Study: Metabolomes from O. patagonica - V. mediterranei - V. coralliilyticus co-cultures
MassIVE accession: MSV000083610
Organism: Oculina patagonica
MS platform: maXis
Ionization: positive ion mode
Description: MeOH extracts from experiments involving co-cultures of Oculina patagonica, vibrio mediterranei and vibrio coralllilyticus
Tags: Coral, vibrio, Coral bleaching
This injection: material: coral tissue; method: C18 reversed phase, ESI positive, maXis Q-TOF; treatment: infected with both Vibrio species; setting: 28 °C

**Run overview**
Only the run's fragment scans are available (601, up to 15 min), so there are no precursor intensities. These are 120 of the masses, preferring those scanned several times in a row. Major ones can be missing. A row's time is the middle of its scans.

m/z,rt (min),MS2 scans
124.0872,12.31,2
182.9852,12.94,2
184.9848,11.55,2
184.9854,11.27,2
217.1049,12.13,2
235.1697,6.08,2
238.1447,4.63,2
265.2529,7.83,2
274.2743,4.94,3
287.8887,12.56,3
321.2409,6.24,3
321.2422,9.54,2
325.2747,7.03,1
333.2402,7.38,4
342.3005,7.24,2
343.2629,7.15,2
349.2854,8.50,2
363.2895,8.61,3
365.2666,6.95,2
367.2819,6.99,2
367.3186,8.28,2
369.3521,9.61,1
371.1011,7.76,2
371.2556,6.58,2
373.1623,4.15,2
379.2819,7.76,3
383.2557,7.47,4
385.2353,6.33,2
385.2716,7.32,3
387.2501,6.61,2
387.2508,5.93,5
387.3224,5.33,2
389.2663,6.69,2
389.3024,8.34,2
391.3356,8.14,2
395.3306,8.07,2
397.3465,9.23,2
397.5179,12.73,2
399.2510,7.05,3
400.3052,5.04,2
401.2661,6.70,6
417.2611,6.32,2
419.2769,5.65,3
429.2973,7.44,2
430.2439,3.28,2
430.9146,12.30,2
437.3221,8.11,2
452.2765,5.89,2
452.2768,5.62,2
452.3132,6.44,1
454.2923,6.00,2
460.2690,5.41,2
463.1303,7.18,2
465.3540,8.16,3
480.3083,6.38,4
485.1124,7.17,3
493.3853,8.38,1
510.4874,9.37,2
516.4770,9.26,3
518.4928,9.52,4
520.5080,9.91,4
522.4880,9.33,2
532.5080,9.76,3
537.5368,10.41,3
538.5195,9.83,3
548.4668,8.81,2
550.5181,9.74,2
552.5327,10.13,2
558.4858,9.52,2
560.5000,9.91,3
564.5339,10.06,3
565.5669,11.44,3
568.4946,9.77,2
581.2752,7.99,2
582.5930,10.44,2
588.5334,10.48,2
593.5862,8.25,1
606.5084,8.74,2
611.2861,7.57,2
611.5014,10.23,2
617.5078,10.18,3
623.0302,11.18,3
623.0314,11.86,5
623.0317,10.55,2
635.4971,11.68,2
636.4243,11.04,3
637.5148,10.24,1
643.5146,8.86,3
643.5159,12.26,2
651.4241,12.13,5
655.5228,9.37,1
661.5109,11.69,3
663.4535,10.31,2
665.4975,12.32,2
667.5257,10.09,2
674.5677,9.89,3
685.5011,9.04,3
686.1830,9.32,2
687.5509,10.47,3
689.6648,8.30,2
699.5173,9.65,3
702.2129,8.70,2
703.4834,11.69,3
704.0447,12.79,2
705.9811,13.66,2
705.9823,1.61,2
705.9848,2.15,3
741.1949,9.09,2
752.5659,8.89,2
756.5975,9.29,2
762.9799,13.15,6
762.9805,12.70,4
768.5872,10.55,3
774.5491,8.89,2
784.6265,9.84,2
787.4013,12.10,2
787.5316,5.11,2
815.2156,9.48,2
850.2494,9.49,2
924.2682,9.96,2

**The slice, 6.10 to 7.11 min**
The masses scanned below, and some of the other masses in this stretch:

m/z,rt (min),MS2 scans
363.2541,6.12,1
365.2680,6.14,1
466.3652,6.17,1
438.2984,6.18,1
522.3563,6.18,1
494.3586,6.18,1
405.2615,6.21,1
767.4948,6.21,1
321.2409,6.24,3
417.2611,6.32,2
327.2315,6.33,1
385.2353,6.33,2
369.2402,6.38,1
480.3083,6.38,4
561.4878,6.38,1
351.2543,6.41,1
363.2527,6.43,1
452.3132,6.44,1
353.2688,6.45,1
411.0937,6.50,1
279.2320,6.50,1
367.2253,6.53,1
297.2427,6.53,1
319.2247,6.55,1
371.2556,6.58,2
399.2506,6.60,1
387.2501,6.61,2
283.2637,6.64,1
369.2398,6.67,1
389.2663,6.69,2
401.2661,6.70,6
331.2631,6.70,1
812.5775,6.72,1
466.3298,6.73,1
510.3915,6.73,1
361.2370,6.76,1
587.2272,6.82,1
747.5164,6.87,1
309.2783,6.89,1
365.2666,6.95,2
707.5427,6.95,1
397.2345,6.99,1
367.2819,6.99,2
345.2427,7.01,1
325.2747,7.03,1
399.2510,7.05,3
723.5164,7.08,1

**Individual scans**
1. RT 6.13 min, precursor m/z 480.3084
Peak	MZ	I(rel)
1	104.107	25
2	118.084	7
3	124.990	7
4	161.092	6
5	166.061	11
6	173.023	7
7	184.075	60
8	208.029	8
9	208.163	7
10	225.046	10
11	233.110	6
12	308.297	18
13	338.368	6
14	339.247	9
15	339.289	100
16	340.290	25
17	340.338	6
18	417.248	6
The ion is C23H47NO7P+. Estimated probability 0.98. Likely class: Glycerophospholipids.
Peak assignments:
  m/z 339.289 C21H39O3+
  m/z 308.297 C20H38NO+
  m/z 104.107 C5H14NO+

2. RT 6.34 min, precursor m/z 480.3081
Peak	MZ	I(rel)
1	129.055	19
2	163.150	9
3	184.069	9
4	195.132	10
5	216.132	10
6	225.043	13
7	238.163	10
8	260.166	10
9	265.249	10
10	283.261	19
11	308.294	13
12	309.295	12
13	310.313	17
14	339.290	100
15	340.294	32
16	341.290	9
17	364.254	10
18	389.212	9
The ion is C23H47NO7P+. Estimated probability 0.99. Likely class: Glycerophospholipids.
Peak assignments:
  m/z 339.290 C21H39O3+
  m/z 308.294 C20H38NO+
  m/z 283.261 C18H35O2+
  m/z 260.166 C16H22NO2+
  m/z 163.150 C12H19+
  m/z 129.055 C6H9O3+

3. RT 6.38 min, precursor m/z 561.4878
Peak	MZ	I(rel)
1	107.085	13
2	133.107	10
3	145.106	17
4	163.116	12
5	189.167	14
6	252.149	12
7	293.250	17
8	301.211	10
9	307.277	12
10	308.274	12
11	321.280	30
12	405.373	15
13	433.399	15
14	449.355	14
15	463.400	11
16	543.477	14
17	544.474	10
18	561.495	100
Neutral losses: H2O to 543.477.

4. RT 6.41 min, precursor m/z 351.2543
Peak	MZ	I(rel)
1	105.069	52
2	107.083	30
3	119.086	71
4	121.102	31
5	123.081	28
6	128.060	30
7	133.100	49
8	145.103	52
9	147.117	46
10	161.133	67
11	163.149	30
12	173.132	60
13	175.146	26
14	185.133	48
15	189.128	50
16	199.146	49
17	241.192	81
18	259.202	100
The ion is C21H35O4+. Much of the strong signal is not assigned to this ion.

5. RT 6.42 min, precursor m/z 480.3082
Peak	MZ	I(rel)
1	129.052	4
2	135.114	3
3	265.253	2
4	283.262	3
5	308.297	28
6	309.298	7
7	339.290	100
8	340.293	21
Lipid: LPE 18:1 (C23H46NO7P, [M+H]+).
Peak assignments:
  m/z 339.290 C21H39O3+
  m/z 308.297 C20H38NO+

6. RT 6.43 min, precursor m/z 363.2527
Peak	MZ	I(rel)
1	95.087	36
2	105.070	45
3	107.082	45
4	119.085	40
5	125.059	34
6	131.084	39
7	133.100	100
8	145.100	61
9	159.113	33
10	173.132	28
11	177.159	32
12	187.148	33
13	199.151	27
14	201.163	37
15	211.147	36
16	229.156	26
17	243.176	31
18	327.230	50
The ion is C22H35O4+. Estimated probability 0.99.
Peak assignments:
  m/z 327.230 C22H31O2+ (loss of 2 H2O)
  m/z 243.176 C17H23O+
  m/z 201.163 C15H21+
  m/z 187.148 C14H19+
  m/z 173.132 C13H17+
  m/z 145.100 C11H13+
  m/z 133.100 C10H13+
  m/z 131.084 C10H11+
  m/z 125.059 C7H9O2+
  m/z 119.085 C9H11+
  m/z 105.070 C8H9+

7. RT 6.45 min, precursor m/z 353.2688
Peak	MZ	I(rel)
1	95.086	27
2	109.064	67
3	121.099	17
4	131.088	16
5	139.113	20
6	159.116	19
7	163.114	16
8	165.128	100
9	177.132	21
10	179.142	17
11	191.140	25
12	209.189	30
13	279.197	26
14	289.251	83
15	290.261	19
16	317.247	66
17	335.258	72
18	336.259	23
Likely formula C21H36O4 ([M+H]+, ion C21H37O4+). Estimated probability 0.83.
Peak assignments:
  m/z 335.258 C21H35O3+ (loss of H2O)
  m/z 317.247 C21H33O2+ (loss of 2 H2O)
  m/z 289.251 C20H33O+ (loss of CH2O2 + H2O)
  m/z 279.197 C17H27O3+ (loss of C4H10O)
  m/z 209.189 C14H25O+
  m/z 165.128 C11H17O+
  m/z 159.116 C12H15+
  m/z 139.113 C9H15O+
  m/z 109.064 C7H9O+
  m/z 95.086 C7H11+

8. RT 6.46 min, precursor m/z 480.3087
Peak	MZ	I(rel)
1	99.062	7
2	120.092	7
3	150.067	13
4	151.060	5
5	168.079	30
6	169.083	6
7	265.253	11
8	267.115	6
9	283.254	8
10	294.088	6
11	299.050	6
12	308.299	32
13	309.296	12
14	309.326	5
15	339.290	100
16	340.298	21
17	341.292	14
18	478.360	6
[M+H]+ of LPE 18:1, C23H46NO7P (rule-based lipid annotation).
Peak assignments:
  m/z 339.290 C21H39O3+
  m/z 265.253 C18H33O+
  m/z 168.079 C5H15NO3P+

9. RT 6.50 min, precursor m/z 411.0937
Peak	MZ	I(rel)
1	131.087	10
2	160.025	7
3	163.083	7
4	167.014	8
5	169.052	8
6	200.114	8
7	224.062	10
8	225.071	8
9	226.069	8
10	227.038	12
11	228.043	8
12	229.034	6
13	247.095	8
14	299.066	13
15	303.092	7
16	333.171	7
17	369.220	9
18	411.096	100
Best ion formula, uncertain: C20H15F3N2NaO3+. Another ion of the same compound would help confirm this.

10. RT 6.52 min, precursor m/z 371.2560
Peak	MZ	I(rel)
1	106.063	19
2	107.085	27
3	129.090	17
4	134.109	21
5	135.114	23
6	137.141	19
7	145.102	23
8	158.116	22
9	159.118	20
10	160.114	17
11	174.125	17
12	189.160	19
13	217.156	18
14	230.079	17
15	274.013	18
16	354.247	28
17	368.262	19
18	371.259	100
Best ion formula, uncertain: C24H35O3+. This scan alone may not settle the call. Much of the strong signal is not assigned to this ion.

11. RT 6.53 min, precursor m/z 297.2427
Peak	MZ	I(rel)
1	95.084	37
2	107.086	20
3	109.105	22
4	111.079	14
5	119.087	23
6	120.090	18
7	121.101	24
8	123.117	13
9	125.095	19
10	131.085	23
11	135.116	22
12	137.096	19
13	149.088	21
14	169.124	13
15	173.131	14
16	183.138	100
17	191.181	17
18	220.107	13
The ion is C18H33O3+. Estimated probability 0.92.
Peak assignments:
  m/z 183.138 C11H19O2+
  m/z 137.096 C9H13O+
  m/z 135.116 C10H15+
  m/z 131.085 C10H11+
  m/z 123.117 C9H15+
  m/z 121.101 C9H13+
  m/z 107.086 C8H11+
  m/z 95.084 C7H11+

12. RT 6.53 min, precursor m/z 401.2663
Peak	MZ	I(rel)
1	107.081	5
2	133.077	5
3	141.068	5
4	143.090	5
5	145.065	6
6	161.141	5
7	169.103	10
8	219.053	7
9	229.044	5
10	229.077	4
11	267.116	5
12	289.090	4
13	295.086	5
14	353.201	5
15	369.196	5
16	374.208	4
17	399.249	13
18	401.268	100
Small ions: 161.141 C6H17N4O+, 107.081 C3H11N2O2+.

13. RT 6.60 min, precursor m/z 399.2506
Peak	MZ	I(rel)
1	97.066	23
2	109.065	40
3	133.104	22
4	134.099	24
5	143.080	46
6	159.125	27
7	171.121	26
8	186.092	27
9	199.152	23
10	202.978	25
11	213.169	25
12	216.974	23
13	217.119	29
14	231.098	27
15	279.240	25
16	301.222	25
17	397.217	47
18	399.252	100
Small ions: 97.066 C6H9O+.

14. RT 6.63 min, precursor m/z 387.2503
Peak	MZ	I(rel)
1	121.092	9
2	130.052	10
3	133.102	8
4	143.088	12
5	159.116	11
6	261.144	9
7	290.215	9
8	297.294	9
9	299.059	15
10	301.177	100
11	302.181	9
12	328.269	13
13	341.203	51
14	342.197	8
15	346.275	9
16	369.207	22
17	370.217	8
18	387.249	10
Best ion formula, uncertain: C22H36NaO4+.

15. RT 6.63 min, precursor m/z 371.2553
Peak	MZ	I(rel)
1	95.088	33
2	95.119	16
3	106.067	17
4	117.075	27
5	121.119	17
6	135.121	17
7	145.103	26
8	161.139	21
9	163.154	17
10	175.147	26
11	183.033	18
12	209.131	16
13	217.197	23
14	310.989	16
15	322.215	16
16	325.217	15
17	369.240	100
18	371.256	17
Best ion formula, uncertain: C24H35O3+. This scan alone may not settle the call. Much of the strong signal is not assigned to this ion.

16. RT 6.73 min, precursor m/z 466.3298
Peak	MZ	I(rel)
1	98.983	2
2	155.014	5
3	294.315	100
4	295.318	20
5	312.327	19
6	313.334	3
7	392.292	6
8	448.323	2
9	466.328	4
The ion is C23H49NO6P+. Estimated probability 1.00. Likely class: Glycerophospholipids.
Peak assignments:
  m/z 466.328 C23H49NO6P+ (precursor)
  m/z 392.292 C20H43NO4P+ (loss of C3H6O2)
  m/z 312.327 C20H42NO+
  m/z 294.315 C20H40N+

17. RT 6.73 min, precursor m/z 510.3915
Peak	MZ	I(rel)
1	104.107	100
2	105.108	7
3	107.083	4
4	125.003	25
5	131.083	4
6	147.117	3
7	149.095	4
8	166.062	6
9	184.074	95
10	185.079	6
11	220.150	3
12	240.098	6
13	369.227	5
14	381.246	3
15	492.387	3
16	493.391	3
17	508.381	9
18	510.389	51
Level 3: C26H56NO6P | [M+H]+ | LPC O-18:0 or isomer. Belongs to ether lysophosphatidylcholine.
Peak assignments:
  m/z 510.389 C26H57NO6P+ (precursor)
  m/z 240.098 C8H19NO5P+
  m/z 184.074 C5H15NO4P+
  m/z 104.107 C5H14NO+

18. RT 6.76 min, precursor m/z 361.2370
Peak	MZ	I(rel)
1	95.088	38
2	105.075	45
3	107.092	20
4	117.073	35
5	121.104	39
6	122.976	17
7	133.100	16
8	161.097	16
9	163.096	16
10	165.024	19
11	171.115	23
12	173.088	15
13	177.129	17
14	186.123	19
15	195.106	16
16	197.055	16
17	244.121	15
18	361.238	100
Best ion formula, uncertain: C22H33O4+. Much of the strong signal is not assigned to this ion.

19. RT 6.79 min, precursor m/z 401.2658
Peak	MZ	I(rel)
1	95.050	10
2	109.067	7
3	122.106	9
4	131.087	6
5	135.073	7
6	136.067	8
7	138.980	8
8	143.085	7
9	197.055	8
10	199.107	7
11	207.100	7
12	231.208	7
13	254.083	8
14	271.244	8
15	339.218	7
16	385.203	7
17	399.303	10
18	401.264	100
Best ion formula, uncertain: C23H38NaO4+.

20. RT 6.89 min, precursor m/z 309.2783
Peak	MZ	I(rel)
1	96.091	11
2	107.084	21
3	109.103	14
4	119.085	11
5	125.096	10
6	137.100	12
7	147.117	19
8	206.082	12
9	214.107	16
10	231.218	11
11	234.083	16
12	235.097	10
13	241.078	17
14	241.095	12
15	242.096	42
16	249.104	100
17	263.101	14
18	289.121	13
Best ion formula, uncertain: C20H37O2+. Much of the strong signal is not assigned to this ion.

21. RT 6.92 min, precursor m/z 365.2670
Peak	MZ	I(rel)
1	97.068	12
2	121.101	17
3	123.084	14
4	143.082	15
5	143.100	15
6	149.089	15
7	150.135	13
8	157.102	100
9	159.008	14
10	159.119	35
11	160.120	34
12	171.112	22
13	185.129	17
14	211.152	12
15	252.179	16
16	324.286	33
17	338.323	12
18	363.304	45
Best ion formula, uncertain: C22H37O4+. Much of the strong signal is not assigned to this ion.

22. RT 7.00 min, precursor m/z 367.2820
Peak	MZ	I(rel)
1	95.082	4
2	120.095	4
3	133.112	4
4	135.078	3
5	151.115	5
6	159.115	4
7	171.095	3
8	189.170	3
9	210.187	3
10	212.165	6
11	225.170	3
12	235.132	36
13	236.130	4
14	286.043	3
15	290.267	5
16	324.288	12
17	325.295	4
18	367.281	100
No confident match or formula.

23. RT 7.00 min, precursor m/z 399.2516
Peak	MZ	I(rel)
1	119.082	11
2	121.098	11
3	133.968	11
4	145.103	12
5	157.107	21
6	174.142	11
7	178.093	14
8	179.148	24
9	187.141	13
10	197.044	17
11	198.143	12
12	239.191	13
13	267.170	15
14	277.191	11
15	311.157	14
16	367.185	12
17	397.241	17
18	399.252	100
Best ion formula, uncertain: C23H36NaO4+. This scan alone may not settle the call.

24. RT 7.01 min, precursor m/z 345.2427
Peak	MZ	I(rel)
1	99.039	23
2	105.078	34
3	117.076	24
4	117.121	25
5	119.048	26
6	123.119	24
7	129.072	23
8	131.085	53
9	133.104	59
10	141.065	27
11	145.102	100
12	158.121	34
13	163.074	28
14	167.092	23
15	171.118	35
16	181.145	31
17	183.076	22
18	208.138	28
The ion is C22H33O3+. Much of the strong signal is not assigned to this ion.

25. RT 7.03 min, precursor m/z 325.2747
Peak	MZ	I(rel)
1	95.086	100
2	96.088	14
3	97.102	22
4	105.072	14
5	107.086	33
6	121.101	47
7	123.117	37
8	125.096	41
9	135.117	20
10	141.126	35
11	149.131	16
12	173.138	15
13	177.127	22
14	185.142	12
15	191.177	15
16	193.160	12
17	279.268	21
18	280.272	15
Best ion formula, uncertain: C20H37O3+. Estimated probability 0.89.
Peak assignments:
  m/z 279.268 C19H35O+ (loss of CH2O2)
  m/z 193.160 C13H21O+
  m/z 177.127 C12H17O+
  m/z 141.126 C9H17O+
  m/z 135.117 C10H15+
  m/z 125.096 C8H13O+
  m/z 123.117 C9H15+
  m/z 121.101 C9H13+
  m/z 107.086 C8H11+
  m/z 97.102 C7H13+
  m/z 95.086 C7H11+

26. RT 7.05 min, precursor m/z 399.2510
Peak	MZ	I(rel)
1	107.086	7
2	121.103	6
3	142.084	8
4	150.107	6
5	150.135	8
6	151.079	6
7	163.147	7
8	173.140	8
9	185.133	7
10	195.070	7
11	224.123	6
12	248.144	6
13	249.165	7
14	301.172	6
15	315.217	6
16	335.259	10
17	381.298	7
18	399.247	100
Small ions: 107.086 C8H11+.

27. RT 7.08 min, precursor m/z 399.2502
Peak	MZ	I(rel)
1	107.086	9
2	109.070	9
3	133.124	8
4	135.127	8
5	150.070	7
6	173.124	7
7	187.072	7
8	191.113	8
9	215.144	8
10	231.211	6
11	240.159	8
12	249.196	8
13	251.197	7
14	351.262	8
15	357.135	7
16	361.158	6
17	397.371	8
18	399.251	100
Best ion formula, uncertain: C23H36NaO4+. This scan alone may not settle the call.

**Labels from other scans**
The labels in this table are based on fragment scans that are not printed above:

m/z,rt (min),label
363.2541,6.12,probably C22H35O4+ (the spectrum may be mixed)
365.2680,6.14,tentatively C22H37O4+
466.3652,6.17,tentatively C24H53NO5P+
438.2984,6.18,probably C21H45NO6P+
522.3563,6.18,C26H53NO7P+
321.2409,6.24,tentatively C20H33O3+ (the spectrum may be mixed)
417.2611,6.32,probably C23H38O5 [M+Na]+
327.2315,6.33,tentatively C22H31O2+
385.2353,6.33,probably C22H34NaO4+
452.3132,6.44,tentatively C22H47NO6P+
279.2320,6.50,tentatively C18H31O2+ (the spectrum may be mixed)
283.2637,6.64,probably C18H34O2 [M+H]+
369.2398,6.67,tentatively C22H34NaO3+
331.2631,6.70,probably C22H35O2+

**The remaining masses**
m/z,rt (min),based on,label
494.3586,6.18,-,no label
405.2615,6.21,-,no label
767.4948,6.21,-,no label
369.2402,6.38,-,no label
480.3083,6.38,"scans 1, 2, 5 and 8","LPE 18:1, C23H46NO7P [M+H]+"
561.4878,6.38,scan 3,no label
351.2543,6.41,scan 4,probably C21H35O4+ (the spectrum may be mixed)
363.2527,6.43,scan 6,C22H35O4+
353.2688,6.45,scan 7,probably C21H36O4 [M+H]+
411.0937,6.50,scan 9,tentatively C20H15F3N2NaO3+
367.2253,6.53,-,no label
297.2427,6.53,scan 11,C18H33O3+
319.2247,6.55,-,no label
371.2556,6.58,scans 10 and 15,tentatively C24H35O3+ (the spectrum may be mixed)
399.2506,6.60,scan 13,no label
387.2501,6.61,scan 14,tentatively C22H36NaO4+
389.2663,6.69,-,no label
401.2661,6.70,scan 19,tentatively C23H38NaO4+
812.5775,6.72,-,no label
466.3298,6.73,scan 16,C23H49NO6P+
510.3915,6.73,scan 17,"tentatively LPC O-18:0 or an isomer, C26H56NO6P [M+H]+"
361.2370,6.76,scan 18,tentatively C22H33O4+ (the spectrum may be mixed)
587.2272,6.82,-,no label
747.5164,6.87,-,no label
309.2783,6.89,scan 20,tentatively C20H37O2+ (the spectrum may be mixed)
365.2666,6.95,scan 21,tentatively C22H37O4+ (the spectrum may be mixed)
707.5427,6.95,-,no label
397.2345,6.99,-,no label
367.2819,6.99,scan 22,no label
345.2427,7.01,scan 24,probably C22H33O3+ (the spectrum may be mixed)
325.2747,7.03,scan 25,tentatively C20H37O3+
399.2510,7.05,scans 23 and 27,tentatively C23H36NaO4+
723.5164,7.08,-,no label